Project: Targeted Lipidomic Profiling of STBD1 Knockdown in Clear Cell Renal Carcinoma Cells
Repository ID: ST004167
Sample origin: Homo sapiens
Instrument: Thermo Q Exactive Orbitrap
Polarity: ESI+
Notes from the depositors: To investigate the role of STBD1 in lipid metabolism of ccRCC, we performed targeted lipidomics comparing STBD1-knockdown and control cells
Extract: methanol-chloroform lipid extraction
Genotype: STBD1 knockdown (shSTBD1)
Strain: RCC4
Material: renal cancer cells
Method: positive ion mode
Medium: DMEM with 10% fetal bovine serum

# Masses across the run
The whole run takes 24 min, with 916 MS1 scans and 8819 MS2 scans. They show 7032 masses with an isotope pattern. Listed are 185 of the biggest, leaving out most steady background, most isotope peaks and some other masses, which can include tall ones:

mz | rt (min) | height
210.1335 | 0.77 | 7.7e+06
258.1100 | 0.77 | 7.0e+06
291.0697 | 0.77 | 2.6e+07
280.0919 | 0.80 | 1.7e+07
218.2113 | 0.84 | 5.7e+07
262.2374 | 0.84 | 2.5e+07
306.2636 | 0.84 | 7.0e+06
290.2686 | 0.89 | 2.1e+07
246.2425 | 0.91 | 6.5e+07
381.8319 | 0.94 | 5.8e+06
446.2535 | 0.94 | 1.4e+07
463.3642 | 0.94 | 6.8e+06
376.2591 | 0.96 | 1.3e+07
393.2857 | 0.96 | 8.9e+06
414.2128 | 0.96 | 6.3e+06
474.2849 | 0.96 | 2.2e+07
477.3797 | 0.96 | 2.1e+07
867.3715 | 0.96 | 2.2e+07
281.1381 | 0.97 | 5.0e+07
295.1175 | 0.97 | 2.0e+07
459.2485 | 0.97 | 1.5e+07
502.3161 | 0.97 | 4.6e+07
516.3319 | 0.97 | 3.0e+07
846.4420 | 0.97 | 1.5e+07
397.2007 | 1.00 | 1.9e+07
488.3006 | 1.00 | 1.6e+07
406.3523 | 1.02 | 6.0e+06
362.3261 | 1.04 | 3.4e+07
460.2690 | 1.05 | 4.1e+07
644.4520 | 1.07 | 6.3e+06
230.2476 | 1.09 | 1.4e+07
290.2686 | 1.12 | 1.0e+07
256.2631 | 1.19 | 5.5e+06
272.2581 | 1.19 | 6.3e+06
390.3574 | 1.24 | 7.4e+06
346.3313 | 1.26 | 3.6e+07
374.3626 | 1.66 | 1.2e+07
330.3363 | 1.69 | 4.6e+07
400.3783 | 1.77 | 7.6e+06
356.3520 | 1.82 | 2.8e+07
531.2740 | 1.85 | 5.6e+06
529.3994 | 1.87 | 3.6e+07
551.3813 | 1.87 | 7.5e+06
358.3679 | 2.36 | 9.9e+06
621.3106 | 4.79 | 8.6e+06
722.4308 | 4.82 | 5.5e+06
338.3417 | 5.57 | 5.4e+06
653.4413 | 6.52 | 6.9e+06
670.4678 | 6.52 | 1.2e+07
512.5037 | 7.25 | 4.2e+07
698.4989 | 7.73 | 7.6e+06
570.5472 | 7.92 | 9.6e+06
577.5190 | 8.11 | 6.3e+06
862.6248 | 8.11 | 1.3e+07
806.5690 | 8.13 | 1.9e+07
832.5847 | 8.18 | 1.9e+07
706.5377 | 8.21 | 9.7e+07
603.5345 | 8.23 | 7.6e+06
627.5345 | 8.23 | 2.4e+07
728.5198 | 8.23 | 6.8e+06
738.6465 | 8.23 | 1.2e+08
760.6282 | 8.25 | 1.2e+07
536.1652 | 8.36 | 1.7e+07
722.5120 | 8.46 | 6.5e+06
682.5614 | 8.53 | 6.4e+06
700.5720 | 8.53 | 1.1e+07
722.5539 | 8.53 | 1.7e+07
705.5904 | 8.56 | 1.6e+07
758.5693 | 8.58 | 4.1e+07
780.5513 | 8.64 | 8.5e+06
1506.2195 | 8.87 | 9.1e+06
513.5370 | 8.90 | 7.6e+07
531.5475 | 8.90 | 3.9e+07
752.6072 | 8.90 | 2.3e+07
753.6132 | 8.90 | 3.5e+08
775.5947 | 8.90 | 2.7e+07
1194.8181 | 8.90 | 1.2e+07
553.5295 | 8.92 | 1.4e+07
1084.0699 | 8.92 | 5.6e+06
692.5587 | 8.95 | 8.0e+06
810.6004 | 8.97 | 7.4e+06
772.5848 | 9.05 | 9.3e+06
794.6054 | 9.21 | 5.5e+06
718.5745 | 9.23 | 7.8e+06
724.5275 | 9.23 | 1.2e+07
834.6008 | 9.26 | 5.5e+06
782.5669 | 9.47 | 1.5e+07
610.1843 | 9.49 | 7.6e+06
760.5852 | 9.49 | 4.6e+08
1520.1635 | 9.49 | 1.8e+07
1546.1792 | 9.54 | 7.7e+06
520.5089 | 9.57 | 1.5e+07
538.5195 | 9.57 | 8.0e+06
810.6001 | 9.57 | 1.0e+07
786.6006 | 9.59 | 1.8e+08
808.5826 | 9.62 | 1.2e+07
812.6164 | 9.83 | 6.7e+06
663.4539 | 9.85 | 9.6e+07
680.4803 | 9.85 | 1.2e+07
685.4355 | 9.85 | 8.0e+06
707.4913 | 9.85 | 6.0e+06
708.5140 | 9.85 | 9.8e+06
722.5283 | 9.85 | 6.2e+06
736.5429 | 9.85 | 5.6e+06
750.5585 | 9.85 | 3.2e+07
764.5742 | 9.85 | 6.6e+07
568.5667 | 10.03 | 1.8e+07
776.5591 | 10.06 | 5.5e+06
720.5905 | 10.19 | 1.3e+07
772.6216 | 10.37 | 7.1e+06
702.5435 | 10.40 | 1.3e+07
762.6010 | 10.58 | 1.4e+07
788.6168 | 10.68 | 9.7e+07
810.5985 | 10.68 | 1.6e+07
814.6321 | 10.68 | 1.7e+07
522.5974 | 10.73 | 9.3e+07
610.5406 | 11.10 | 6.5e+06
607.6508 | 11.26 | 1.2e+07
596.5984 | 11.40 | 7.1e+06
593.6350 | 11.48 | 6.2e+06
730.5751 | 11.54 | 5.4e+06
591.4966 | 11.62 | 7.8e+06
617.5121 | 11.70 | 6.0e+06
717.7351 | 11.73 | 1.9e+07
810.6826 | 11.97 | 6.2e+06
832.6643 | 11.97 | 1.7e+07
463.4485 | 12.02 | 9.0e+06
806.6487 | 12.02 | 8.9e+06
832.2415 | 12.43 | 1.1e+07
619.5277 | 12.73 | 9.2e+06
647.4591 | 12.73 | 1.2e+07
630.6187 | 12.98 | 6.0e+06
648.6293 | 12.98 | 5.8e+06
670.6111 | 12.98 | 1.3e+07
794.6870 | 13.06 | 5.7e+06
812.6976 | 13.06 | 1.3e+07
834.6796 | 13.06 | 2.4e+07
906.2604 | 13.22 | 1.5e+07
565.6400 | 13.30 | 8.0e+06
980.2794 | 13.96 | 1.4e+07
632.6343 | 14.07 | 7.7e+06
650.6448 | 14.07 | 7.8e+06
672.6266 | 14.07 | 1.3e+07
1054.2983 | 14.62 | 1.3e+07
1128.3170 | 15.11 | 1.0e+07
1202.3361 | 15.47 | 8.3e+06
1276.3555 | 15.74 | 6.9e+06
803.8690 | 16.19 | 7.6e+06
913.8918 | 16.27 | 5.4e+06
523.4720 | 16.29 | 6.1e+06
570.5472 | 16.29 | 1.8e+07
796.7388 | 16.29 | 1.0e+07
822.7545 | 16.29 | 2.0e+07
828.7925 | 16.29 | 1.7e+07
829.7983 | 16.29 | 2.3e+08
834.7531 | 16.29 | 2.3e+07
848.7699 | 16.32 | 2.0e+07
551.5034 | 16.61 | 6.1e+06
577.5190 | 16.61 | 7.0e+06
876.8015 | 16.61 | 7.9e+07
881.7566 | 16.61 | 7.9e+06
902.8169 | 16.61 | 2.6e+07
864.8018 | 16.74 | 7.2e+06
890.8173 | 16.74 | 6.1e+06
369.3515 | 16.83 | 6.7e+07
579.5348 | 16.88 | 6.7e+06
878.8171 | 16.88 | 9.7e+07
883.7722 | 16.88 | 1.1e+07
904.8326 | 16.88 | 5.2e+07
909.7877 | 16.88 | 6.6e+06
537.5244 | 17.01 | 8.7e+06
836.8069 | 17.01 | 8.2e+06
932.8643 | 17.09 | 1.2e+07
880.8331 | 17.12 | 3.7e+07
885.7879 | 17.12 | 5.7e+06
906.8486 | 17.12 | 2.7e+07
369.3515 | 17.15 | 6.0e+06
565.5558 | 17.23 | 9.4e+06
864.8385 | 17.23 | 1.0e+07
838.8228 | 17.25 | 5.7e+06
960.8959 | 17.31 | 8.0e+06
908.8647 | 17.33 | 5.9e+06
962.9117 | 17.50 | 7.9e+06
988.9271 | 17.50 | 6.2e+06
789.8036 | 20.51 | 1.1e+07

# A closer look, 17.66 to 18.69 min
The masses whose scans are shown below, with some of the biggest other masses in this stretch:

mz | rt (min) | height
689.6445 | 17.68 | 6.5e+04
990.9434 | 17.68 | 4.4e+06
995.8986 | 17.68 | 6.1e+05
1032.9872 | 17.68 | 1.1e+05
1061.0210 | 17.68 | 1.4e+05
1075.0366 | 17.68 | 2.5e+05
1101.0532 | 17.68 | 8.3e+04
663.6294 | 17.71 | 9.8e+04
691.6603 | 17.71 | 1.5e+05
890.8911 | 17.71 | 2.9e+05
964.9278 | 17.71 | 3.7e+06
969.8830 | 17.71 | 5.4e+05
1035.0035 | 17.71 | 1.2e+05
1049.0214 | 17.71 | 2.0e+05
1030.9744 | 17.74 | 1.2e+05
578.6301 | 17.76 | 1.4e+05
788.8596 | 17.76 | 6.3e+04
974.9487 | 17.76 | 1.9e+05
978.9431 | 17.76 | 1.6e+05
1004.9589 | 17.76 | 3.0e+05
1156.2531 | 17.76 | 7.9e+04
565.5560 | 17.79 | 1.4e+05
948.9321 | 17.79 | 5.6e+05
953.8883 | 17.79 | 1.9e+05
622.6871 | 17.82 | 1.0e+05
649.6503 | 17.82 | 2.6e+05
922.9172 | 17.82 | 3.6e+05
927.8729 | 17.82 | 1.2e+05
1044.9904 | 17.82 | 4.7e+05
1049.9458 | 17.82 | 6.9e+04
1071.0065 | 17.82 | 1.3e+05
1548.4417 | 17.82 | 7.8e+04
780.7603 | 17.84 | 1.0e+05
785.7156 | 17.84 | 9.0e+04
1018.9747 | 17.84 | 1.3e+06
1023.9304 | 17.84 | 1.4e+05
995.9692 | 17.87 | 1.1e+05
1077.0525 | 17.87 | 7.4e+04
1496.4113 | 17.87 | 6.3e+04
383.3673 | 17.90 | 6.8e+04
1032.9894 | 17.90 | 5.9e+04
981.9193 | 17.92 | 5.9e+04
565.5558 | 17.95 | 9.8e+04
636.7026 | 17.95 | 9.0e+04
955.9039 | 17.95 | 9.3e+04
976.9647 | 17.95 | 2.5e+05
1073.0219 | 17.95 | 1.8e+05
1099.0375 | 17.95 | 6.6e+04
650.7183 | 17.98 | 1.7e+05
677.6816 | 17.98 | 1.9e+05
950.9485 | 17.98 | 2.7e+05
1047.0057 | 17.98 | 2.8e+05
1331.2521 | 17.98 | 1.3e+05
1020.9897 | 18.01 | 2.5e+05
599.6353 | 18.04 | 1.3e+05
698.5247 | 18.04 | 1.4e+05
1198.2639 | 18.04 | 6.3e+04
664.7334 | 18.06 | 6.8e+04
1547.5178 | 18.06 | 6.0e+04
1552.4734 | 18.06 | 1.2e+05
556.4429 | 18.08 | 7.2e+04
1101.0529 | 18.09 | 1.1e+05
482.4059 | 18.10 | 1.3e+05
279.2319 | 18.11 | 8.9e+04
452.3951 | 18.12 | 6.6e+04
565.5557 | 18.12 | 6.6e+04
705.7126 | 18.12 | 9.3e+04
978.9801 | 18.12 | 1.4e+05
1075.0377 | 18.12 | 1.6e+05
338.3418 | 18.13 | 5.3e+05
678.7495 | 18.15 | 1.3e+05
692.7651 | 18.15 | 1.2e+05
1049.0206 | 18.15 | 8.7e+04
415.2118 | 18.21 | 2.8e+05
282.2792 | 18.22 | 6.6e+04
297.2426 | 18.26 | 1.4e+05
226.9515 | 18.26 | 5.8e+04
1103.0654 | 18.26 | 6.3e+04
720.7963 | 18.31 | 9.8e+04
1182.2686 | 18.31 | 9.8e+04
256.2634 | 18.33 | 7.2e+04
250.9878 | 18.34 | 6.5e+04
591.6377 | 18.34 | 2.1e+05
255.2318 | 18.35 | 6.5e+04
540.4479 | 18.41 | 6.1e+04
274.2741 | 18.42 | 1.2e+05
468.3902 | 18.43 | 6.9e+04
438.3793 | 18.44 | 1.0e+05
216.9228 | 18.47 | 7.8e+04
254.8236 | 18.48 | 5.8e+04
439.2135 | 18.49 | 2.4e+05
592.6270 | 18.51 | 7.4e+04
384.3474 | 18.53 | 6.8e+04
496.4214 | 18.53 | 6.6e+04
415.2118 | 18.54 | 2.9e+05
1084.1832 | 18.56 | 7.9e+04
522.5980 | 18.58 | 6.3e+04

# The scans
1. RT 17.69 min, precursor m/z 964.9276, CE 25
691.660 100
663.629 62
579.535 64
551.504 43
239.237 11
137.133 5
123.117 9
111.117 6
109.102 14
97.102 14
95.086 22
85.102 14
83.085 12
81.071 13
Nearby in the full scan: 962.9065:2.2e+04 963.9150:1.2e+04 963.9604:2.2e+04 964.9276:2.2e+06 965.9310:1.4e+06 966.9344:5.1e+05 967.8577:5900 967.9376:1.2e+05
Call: [M+NH4]+ of TG 58:0, C61H118O6 (rule-based lipid annotation).
Annotated peaks:
- 137.133 = C10H17+
- 123.117 = C9H15+
- 111.117 = C8H15+
- 109.102 = C8H13+
- 97.102 = C7H13+
- 95.086 = C7H11+
- 85.102 = C6H13+
- 83.085 = C6H11+
- 81.071 = C6H9+

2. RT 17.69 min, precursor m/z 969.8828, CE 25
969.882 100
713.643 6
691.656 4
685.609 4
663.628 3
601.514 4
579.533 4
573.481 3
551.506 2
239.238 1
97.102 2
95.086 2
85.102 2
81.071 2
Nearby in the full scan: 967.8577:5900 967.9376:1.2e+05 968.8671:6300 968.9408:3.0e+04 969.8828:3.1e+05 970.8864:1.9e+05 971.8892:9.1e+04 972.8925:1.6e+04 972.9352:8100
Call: Appears at about the same time as scan 1, and the two masses fit one molecule, C61H118O6, as [M+NH4]+ there and [M+Na]+ here. The ion is then C61H118NaO6+.
Annotated peaks:
- 969.882 = C61H118NaO6+ (precursor)
- 713.643 = C45H86NaO4+
- 663.628 = C41H84NaO4+
- 579.533 = C35H72NaO4+
- 551.506 = C35H67O4+
- 239.238 = C16H31O+
- 97.102 = C7H13+
- 95.086 = C7H11+
- 85.102 = C6H13+
- 81.071 = C6H9+

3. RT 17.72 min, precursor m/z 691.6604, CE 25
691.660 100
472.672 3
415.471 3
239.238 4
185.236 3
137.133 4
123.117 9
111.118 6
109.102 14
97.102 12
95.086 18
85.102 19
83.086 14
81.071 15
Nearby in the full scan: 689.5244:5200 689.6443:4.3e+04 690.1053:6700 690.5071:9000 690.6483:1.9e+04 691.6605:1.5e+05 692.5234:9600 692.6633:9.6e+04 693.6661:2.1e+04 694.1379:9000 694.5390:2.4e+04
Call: Precursor ion composition C45H87O4+; no structure assigned.
Annotated peaks:
- 691.660 = C45H87O4+ (precursor)
- 239.238 = C16H31O+
- 137.133 = C10H17+
- 123.117 = C9H15+
- 111.118 = C8H15+
- 109.102 = C8H13+
- 97.102 = C7H13+
- 95.086 = C7H11+
- 85.102 = C6H13+
- 83.086 = C6H11+
- 81.071 = C6H9+

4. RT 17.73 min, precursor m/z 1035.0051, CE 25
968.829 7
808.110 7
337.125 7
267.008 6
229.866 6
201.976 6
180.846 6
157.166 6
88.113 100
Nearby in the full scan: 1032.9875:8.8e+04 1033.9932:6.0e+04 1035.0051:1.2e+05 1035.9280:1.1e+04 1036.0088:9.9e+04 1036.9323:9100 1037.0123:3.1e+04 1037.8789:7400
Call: Best ion formula, uncertain: C66H132NO6+. (p = 0.72)

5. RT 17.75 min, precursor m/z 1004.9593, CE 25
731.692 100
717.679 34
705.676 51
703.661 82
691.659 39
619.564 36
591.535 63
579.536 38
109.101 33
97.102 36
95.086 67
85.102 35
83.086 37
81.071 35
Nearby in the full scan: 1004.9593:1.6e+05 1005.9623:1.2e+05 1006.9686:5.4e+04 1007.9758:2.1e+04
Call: [M+NH4]+ of TG 61:1, C64H122O6 (rule-based lipid annotation).
Annotated peaks:
- 717.679 = C47H89O4+
- 579.536 = C37H71O4+
- 109.101 = C8H13+
- 97.102 = C7H13+
- 95.086 = C7H11+
- 85.102 = C6H13+
- 83.086 = C6H11+
- 81.071 = C6H9+

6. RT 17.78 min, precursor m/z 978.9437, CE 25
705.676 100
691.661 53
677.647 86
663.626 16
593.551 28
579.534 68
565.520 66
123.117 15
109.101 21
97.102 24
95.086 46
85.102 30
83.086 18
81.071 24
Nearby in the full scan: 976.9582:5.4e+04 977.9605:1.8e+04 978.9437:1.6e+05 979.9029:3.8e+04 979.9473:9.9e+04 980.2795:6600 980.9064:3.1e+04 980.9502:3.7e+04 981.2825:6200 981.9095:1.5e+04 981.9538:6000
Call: [M+NH4]+ of TG 59:0, C62H120O6 (rule-based lipid annotation).
Annotated peaks:
- 677.647 = C44H85O4+
- 593.551 = C38H73O4+
- 565.520 = C36H69O4+
- 123.117 = C9H15+
- 109.101 = C8H13+
- 97.102 = C7H13+
- 95.086 = C7H11+
- 85.102 = C6H13+
- 83.086 = C6H11+
- 81.071 = C6H9+

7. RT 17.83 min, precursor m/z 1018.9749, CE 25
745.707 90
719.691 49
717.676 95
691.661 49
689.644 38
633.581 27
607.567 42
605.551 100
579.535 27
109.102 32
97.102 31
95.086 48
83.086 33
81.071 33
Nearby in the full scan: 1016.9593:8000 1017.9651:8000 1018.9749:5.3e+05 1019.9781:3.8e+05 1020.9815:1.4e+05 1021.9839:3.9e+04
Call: triacylglycerol; TG 62:1; C65H124O6; [M+NH4]+.
Annotated peaks:
- 607.567 = C39H75O4+
- 109.102 = C8H13+
- 97.102 = C7H13+
- 95.086 = C7H11+
- 83.086 = C6H11+
- 81.071 = C6H9+

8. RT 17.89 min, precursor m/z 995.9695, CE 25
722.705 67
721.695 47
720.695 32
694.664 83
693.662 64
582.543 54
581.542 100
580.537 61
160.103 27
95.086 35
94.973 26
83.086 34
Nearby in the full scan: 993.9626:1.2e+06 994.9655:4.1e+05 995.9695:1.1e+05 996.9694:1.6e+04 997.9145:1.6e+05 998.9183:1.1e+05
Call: Ion formula C62H127N2O6+; adduct and structure open. This ion alone may not settle the call. (p = 0.97).
Annotated peaks:
- 722.705 = C46H92NO4+
- 95.086 = C7H11+
- 83.086 = C6H11+

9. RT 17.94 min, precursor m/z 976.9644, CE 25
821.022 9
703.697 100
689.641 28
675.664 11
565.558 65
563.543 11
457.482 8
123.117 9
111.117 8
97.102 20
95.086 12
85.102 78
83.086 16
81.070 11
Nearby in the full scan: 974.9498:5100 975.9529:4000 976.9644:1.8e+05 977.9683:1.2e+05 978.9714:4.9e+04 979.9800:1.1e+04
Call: Best ion formula, uncertain: C63H126NO5+. A better scan would help confirm this. (p = 0.85).
Annotated peaks:
- 565.558 = C37H73O3+
- 563.543 = C37H71O3+
- 123.117 = C9H15+
- 111.117 = C8H15+
- 97.102 = C7H13+
- 95.086 = C7H11+
- 85.102 = C6H13+
- 83.086 = C6H11+
- 81.070 = C6H9+

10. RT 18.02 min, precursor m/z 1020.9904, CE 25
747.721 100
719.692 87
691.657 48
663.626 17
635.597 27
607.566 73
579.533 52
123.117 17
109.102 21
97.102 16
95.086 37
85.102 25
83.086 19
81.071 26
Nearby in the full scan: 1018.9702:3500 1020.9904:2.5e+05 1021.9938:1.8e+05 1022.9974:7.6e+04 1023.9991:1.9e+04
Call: triacylglycerol; TG 62:0; C65H126O6; [M+NH4]+.
Annotated peaks:
- 123.117 = C9H15+
- 109.102 = C8H13+
- 97.102 = C7H13+
- 95.086 = C7H11+
- 85.102 = C6H13+
- 83.086 = C6H11+
- 81.071 = C6H9+

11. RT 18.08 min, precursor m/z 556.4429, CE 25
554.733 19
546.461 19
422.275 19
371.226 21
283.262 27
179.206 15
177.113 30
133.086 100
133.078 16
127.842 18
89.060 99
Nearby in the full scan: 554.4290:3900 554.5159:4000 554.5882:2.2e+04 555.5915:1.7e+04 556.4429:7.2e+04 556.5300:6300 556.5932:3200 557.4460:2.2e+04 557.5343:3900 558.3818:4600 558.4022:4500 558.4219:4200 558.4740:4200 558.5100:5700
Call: Best ion formula, uncertain: C28H62NO9+. The call may need more than this one scan. (p = 0.83).
Annotated peaks:
- 177.113 = C8H17O4+
- 133.086 = C6H13O3+
- 89.060 = C4H9O2+
Chance of each structure for C28H58O9 [M+NH4]+:
- 0.52 Octaethylene glycol monododecyl ether, CCCCCCCCCCCCOCCOCCOCCOCCOCCOCCOCCOCCO
- 0.48 none of these

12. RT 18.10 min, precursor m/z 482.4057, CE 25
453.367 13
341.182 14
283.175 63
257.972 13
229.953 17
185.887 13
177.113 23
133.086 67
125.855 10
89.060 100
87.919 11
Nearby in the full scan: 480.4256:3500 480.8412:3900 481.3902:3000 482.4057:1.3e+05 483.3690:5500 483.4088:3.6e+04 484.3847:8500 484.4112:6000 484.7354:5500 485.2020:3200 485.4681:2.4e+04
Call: [M+NH4]+ of C25H52O7; a weak lead is CCCCCCCCCCCCCOCCOCCOCCOCCOCCOCCO or something close to it. (p = 0.52). Likely class: Organooxygen compounds.
Chance of each structure for C25H52O7 [M+NH4]+:
- 0.31 CCCCCCCCCCCCCOCCOCCOCCOCCOCCOCCO
- 0.69 none of these

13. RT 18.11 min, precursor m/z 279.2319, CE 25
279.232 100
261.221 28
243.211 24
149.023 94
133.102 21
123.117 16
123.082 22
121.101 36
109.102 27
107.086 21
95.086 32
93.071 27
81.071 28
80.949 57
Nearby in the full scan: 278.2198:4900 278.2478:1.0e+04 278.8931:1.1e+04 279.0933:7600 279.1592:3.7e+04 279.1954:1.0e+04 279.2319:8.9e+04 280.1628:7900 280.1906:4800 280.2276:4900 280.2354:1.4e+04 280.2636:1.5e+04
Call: Ion formula C18H31O2+; adduct and structure open. (p = 1.00).
Annotated peaks:
- 279.232 = C18H31O2+ (precursor)
- 133.102 = C10H13+ (C8H18O2 lost)
- 123.117 = C9H15+ (C9H16O2 lost)
- 123.082 = C8H11O+ (C10H20O lost)
- 121.101 = C9H13+ (C9H18O2 lost)
- 109.102 = C8H13+ (C10H18O2 lost)
- 107.086 = C8H11+ (C10H20O2 lost)
- 95.086 = C7H11+ (C11H20O2 lost)
- 93.071 = C7H9+ (C11H22O2 lost)
- 81.071 = C6H9+ (C12H22O2 lost)

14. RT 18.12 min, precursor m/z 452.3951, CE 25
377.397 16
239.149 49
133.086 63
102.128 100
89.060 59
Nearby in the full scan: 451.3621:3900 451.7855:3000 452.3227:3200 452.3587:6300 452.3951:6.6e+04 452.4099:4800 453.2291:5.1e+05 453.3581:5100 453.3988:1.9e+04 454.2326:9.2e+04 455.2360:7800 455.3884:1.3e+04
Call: Best ion formula, uncertain: C24H54NO6+. (p = 0.85).
Annotated peaks:
- 239.149 = C10H23O6+

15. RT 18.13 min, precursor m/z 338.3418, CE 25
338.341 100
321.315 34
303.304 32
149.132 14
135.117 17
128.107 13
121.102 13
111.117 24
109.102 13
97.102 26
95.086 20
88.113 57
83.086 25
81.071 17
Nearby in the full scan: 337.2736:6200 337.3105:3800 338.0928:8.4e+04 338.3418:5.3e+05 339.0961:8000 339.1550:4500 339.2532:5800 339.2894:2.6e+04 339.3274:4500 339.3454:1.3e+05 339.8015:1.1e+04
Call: Likely formula C22H43NO ([M+H]+, ion C22H44NO+). (p = 0.96). Likely class: Fatty Acyls.
Annotated peaks:
- 338.341 = C22H44NO+ (precursor)
- 149.132 = C11H17+
- 135.117 = C10H15+
- 128.107 = C7H14NO+
- 121.102 = C9H13+
- 111.117 = C8H15+
- 109.102 = C8H13+
- 97.102 = C7H13+
- 95.086 = C7H11+
- 88.113 = C5H14N+
- 83.086 = C6H11+
- 81.071 = C6H9+

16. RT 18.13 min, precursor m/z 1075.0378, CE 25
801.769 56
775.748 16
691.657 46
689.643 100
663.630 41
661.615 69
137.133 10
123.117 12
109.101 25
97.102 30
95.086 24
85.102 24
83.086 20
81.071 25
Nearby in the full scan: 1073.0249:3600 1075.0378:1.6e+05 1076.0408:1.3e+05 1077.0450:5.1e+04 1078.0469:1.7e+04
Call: Best ion formula, uncertain: C69H136NO6+. (p = 0.86). Likely class: Glycerolipids.
Annotated peaks:
- 663.630 = C43H83O4+
- 661.615 = C43H81O4+
- 137.133 = C10H17+
- 123.117 = C9H15+
- 109.101 = C8H13+
- 97.102 = C7H13+
- 95.086 = C7H11+
- 85.102 = C6H13+
- 83.086 = C6H11+
- 81.071 = C6H9+

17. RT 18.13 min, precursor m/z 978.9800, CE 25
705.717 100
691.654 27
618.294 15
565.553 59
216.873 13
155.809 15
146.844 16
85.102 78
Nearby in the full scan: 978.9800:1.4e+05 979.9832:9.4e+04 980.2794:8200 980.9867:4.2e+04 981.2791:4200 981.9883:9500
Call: Best ion formula, uncertain: C63H128NO5+.
Annotated peaks:
- 705.717 = C47H93O3+
- 85.102 = C6H13+

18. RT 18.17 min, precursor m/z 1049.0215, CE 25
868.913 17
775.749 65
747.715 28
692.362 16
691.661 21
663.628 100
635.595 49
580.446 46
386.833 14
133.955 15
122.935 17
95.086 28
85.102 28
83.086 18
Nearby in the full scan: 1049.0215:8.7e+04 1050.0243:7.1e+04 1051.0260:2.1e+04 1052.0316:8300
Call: Best ion formula, uncertain: C67H134NO6+. A better scan would help confirm this.

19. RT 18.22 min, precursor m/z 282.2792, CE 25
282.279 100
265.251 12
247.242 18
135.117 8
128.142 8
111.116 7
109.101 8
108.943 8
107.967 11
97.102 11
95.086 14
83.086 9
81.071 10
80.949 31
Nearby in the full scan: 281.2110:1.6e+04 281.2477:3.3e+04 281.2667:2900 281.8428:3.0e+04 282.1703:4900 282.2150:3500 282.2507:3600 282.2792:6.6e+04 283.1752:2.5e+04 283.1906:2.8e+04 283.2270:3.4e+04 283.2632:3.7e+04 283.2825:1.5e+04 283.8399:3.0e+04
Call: Ion formula C18H36NO+; adduct and structure open.

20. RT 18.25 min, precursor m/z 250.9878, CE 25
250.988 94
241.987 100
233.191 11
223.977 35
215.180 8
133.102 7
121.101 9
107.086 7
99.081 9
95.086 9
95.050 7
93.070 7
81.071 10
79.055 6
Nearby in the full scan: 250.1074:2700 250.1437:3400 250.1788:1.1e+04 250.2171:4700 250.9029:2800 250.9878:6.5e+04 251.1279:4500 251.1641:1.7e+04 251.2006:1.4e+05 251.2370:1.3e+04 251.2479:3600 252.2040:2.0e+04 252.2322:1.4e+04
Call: Mass differences fit HCN to 223.977. Small ions: 95.050 C6H7O+. The spectrum may be mixed.

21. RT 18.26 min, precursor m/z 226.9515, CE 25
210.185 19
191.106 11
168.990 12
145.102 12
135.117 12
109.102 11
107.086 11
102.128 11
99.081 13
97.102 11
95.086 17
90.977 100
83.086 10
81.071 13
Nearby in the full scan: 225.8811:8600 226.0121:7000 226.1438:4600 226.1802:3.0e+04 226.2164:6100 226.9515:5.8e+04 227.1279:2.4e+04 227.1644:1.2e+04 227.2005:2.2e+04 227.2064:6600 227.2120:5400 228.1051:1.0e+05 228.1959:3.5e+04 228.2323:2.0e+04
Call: Likely salt cluster ion. A better scan would help confirm this. (p = 0.95) The spectrum may be mixed.

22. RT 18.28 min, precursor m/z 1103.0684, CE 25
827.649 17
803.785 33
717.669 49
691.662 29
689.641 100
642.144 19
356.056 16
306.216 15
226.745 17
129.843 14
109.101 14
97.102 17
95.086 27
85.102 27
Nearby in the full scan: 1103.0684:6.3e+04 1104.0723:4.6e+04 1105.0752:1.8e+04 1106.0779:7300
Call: Best ion formula, uncertain: C71H140NO6+. A better scan would help confirm this.

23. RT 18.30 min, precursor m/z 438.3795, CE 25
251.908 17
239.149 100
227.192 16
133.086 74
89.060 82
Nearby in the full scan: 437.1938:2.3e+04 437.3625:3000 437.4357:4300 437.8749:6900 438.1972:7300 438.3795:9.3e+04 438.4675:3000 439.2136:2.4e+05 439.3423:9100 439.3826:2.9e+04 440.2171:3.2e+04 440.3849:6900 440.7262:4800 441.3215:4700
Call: Best ion formula, uncertain: C23H52NO6+. (p = 0.64). Likely class: Organooxygen compounds.
Annotated peaks:
- 239.149 = C10H23O6+ (C13H29N lost)
Chance of each structure for C23H48O6 [M+NH4]+:
- 0.23 2-[2-[2-[2-(2-tridecoxyethoxy)ethoxy]ethoxy]ethoxy]ethanol, CCCCCCCCCCCCCOCCOCCOCCOCCOCCO
- 0.77 none of these

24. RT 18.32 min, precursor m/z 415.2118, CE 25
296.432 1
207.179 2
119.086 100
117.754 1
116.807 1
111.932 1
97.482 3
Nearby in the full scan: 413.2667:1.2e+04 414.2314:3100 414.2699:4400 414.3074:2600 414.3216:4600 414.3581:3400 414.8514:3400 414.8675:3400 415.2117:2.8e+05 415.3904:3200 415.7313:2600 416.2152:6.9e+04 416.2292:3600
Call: Best ion formula, uncertain: C24H31O6+. (p = 0.59).
Annotated peaks:
- 119.086 = C9H11+
Chance of each structure for C24H30O6 [M+H]+:
- 0.28 Dimethyldibenzylidene sorbitol, Cc1ccc(C2OC3COC(c4ccc(C)c(C)c4)OC3C(C(O)CO)O2)cc1C
- 0.04 CCc1ccc(C2OC3COC(c4ccc(CC)cc4)OC3C(C(O)CO)O2)cc1
- 0.68 none of these

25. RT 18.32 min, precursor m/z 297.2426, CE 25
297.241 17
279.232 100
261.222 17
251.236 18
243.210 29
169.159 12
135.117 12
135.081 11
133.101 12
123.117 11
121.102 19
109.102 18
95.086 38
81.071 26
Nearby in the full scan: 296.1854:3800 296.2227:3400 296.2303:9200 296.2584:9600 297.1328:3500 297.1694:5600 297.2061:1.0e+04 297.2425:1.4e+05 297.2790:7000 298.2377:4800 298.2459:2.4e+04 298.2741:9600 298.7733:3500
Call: Ion formula C18H33O3+; adduct and structure open. (p = 1.00).
Annotated peaks:
- 297.241 = C18H33O3+ (precursor)
- 261.222 = C18H29O+ (2 H2O lost)
- 169.159 = C11H21O+ (C7H12O2 lost)
- 135.117 = C10H15+ (C8H18O3 lost)
- 135.081 = C9H11O+
- 133.101 = C10H13+
- 123.117 = C9H15+ (C9H18O3 lost)
- 121.102 = C9H13+ (C9H20O3 lost)
- 109.102 = C8H13+ (C10H20O3 lost)
- 95.086 = C7H11+
- 81.071 = C6H9+

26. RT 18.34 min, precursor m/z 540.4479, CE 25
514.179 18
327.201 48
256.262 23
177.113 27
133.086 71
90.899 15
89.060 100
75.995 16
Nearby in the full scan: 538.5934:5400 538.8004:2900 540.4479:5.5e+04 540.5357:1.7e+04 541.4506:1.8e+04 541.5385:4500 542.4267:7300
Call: [M+NH4]+ of C28H58O8; a weak lead is CCCCCCCCCCCCCCOCCOCCOCCOCCOCCOCCOCCO or something close to it. (p = 0.58)

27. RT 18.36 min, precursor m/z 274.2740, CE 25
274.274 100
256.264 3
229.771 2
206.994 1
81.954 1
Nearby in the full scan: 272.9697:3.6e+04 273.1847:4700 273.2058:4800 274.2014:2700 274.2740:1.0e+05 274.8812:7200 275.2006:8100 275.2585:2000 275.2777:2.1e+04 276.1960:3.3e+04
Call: Best ion formula, uncertain: C16H36NO2+.

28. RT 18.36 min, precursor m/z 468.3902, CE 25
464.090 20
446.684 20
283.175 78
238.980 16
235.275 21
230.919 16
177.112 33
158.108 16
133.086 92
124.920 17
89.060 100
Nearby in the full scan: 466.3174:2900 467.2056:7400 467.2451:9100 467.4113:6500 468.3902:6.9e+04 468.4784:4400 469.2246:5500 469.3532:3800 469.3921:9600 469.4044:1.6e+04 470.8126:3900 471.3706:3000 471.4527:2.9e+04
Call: Best ion formula, uncertain: C24H54NO7+. A better scan would help confirm this.

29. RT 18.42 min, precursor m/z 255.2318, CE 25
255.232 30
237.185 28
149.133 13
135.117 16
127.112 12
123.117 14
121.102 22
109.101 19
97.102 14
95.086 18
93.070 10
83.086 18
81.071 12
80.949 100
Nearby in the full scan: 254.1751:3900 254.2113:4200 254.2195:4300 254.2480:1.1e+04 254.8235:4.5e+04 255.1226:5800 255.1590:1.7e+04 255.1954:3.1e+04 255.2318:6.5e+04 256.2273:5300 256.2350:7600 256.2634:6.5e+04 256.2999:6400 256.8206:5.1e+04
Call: Ion formula C16H31O2+; adduct and structure open. (p = 0.98) The spectrum may be mixed.
Annotated peaks:
- 255.232 = C16H31O2+ (precursor)
- 135.117 = C10H15+
- 127.112 = C8H15O+ (C8H16O lost)
- 123.117 = C9H15+ (C7H16O2 lost)
- 121.102 = C9H13+
- 109.101 = C8H13+ (C8H18O2 lost)
- 97.102 = C7H13+ (C9H18O2 lost)
- 95.086 = C7H11+ (C9H20O2 lost)
- 93.070 = C7H9+
- 83.086 = C6H11+ (C10H20O2 lost)
- 81.071 = C6H9+ (C10H22O2 lost)
Chance of each structure for C16H30O2 [M+H]+:
- 0.08 11Z-Tetradecenyl acetate, CCC=CCCCCCCCCCCOC(C)=O
- 0.06 16-Hexadecanolide, O=C1CCCCCCCCCCCCCCCO1
- 0.86 none of these

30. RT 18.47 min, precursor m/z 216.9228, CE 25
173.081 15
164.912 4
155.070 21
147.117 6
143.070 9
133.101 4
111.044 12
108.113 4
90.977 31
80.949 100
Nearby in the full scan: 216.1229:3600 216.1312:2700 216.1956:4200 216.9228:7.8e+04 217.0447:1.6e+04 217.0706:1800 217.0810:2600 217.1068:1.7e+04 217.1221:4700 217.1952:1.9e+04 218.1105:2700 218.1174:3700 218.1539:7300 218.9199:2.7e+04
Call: Probably not a sample metabolite as such: salt cluster ion, C2H2O4ClNa4+. (p = 0.97)

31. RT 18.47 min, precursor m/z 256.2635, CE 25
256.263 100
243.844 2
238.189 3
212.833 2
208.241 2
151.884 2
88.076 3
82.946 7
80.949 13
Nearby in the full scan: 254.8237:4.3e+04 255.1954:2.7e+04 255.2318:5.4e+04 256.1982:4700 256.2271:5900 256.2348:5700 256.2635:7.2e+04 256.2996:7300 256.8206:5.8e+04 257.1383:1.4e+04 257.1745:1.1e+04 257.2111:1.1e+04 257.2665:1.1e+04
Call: Best ion formula, uncertain: C16H34NO+. This ion alone may not settle the call.

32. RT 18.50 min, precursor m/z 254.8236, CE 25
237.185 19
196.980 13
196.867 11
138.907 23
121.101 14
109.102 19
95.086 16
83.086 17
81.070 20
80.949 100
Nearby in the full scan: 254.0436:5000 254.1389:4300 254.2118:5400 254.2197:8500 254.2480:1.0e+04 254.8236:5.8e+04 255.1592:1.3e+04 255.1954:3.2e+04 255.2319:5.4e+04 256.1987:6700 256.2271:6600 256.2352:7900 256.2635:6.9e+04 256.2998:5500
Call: Probably not a sample metabolite as such: salt cluster ion, Cl4Na5+. (p = 0.97) The spectrum may be mixed.

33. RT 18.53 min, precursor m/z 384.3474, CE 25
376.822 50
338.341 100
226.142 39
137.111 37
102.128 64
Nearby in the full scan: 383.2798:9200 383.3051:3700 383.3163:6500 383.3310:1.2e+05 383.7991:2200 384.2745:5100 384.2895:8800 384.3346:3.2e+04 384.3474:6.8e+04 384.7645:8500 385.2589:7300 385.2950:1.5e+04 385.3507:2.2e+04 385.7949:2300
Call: Best ion formula, uncertain: C23H46NO3+.

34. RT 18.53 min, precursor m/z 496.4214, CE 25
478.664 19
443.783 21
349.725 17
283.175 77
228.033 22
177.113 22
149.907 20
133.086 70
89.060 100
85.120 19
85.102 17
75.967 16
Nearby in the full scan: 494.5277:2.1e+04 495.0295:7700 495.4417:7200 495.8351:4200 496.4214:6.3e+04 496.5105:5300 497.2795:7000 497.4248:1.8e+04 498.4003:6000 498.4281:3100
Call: Best ion formula, uncertain: C26H58NO7+. The call may need more than this one scan.

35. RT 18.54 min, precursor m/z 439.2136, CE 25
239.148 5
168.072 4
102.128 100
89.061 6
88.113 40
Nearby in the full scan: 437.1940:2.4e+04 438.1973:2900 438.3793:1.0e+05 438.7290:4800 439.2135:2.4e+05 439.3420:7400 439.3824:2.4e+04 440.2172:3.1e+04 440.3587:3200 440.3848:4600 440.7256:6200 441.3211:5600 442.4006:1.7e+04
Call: Small ions: 102.128 C6H16N+, 89.061 C4H9O2+, 88.113 C5H14N+.

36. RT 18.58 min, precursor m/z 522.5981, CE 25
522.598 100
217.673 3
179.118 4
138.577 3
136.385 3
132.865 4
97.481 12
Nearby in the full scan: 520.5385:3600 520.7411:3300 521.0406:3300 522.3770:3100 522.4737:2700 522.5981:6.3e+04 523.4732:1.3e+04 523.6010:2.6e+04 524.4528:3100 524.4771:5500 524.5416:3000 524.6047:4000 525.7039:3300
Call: Best ion formula, uncertain: C36H76N+. A better scan would help confirm this.

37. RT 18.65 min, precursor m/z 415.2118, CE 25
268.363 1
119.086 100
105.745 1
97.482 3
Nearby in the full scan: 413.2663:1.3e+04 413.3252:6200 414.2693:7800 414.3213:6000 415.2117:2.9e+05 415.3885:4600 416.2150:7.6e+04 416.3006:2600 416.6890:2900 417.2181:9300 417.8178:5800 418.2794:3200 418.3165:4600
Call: Ion formula C24H31O6+; adduct and structure open. A better scan would help confirm this. (p = 0.95).
Annotated peaks:
- 119.086 = C9H11+
Chance of each structure:
- 0.25 Schizandrin, COc1cc2c(c(OC)c1OC)-c1c(cc(OC)c(OC)c1OC)CC(C)(O)C(C)C2 as [M+H-H2O]+
- 0.03 Dimethyldibenzylidene sorbitol, Cc1ccc(C2OC3COC(c4ccc(C)c(C)c4)OC3C(C(O)CO)O2)cc1C as [M+H]+
- 0.03 CCc1ccc(C2OC3COC(c4ccc(CC)cc4)OC3C(C(O)CO)O2)cc1 as [M+H]+
- 0.69 none of these

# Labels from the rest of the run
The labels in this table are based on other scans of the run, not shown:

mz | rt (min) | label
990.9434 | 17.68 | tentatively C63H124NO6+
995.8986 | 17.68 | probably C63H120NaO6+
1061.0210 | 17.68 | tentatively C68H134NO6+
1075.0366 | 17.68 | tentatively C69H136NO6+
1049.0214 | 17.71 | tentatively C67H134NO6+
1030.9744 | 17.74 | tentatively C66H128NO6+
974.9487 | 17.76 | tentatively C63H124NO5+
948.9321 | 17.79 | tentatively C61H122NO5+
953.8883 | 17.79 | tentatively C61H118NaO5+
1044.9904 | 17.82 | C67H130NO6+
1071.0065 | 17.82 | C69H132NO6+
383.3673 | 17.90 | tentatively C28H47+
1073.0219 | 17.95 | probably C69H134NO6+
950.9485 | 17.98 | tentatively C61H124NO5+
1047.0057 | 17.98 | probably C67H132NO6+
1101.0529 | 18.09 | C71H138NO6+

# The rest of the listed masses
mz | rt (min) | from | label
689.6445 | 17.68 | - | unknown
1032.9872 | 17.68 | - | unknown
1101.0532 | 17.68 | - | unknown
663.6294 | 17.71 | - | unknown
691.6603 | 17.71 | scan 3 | C45H87O4+
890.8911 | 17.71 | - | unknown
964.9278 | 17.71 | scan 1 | TG 58:0, C61H118O6 [M+NH4]+
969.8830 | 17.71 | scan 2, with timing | probably [M+Na]+ of the molecule that gives 964.9278 (TG 58:0)
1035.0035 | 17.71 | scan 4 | tentatively C66H132NO6+
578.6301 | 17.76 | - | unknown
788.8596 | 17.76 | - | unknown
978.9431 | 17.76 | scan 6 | TG 59:0, C62H120O6 [M+NH4]+
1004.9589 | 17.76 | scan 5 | TG 61:1, C64H122O6 [M+NH4]+
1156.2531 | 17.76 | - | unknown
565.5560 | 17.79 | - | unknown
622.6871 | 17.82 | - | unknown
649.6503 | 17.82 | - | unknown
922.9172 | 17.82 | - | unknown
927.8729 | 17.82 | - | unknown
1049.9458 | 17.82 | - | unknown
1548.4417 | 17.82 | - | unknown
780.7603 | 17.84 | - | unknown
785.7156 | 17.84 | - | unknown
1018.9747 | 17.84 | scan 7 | TG 62:1, C65H124O6 [M+NH4]+
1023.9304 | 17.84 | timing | probably [M+Na]+ of the molecule that gives 1018.9747 (TG 62:1)
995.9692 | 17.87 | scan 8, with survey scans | probably an isotope peak of 992.9589, and not the ion that its scan alone suggests
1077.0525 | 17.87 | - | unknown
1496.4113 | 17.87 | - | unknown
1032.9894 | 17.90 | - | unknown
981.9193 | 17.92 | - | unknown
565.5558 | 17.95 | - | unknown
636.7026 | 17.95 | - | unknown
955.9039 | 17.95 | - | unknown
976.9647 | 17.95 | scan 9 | tentatively C63H126NO5+
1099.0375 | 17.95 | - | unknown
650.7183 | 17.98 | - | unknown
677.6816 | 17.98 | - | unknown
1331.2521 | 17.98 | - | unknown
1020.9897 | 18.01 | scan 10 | TG 62:0, C65H126O6 [M+NH4]+
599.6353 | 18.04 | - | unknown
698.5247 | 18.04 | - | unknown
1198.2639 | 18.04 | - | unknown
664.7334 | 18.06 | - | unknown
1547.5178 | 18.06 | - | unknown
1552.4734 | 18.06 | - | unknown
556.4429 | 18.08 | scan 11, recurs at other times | tentatively C28H62NO9+ (perhaps background, or a peak's tail)
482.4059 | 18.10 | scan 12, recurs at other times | tentatively CCCCCCCCCCCCCOCCOCCOCCOCCOCCOCCO or an isomer, C25H52O7 [M+NH4]+, usually a lab contaminant (perhaps background, or a peak's tail)
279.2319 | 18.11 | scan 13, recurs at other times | C18H31O2+ (perhaps background, or a peak's tail)
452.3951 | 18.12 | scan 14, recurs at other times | tentatively C24H54NO6+ (perhaps background, or a peak's tail)
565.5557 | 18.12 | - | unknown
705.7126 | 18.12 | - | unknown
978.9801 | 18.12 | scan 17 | tentatively C63H128NO5+
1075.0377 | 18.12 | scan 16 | tentatively C69H136NO6+
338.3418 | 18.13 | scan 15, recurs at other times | probably C22H43NO [M+H]+ (perhaps background, or a peak's tail)
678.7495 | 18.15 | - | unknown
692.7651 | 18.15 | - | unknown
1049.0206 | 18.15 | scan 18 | tentatively C67H134NO6+
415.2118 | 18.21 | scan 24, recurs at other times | tentatively C24H31O6+ (perhaps background, or a peak's tail)
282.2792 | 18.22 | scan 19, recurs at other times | probably C18H36NO+ (perhaps background, or a peak's tail)
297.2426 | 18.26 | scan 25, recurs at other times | C18H33O3+ (perhaps background, or a peak's tail)
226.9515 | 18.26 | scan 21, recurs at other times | probably a salt cluster ion (perhaps background, or a peak's tail)
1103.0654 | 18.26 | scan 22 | tentatively C71H140NO6+
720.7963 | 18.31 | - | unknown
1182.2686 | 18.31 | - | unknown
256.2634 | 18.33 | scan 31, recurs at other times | tentatively C16H34NO+ (perhaps background, or a peak's tail)
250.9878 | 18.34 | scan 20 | unknown
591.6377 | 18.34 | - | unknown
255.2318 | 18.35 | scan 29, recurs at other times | C16H31O2+ (the spectrum may be mixed) (perhaps background, or a peak's tail)
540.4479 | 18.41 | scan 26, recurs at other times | tentatively CCCCCCCCCCCCCCOCCOCCOCCOCCOCCOCCOCCO or an isomer, C28H58O8 [M+NH4]+, usually a lab contaminant (perhaps background, or a peak's tail)
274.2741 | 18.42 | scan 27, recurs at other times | tentatively C16H36NO2+ (perhaps background, or a peak's tail)
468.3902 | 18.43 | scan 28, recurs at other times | tentatively C24H54NO7+ (perhaps background, or a peak's tail)
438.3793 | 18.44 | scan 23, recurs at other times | tentatively C23H52NO6+ (perhaps background, or a peak's tail)
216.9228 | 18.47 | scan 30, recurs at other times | probably a salt cluster ion (perhaps background, or a peak's tail)
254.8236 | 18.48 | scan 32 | probably a salt cluster ion
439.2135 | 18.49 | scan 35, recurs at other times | unknown (perhaps background, or a peak's tail)
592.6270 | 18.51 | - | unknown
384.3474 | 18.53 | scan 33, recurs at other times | tentatively C23H46NO3+ (perhaps background, or a peak's tail)
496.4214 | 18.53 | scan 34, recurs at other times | tentatively C26H58NO7+ (perhaps background, or a peak's tail)
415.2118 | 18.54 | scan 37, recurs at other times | probably C24H31O6+ (perhaps background, or a peak's tail)
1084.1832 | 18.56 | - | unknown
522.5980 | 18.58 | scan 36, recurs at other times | tentatively C36H76N+ (perhaps background, or a peak's tail)

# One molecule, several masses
- At 17.71 min, 2 masses probably come from one molecule, TG 58:0 (C61H118O6): 964.9278 [M+NH4]+ and 969.8830 [M+Na]+.
- At 17.84 min, 2 masses probably come from one molecule, TG 62:1 (C65H124O6): 1018.9747 [M+NH4]+ and 1023.9304 [M+Na]+.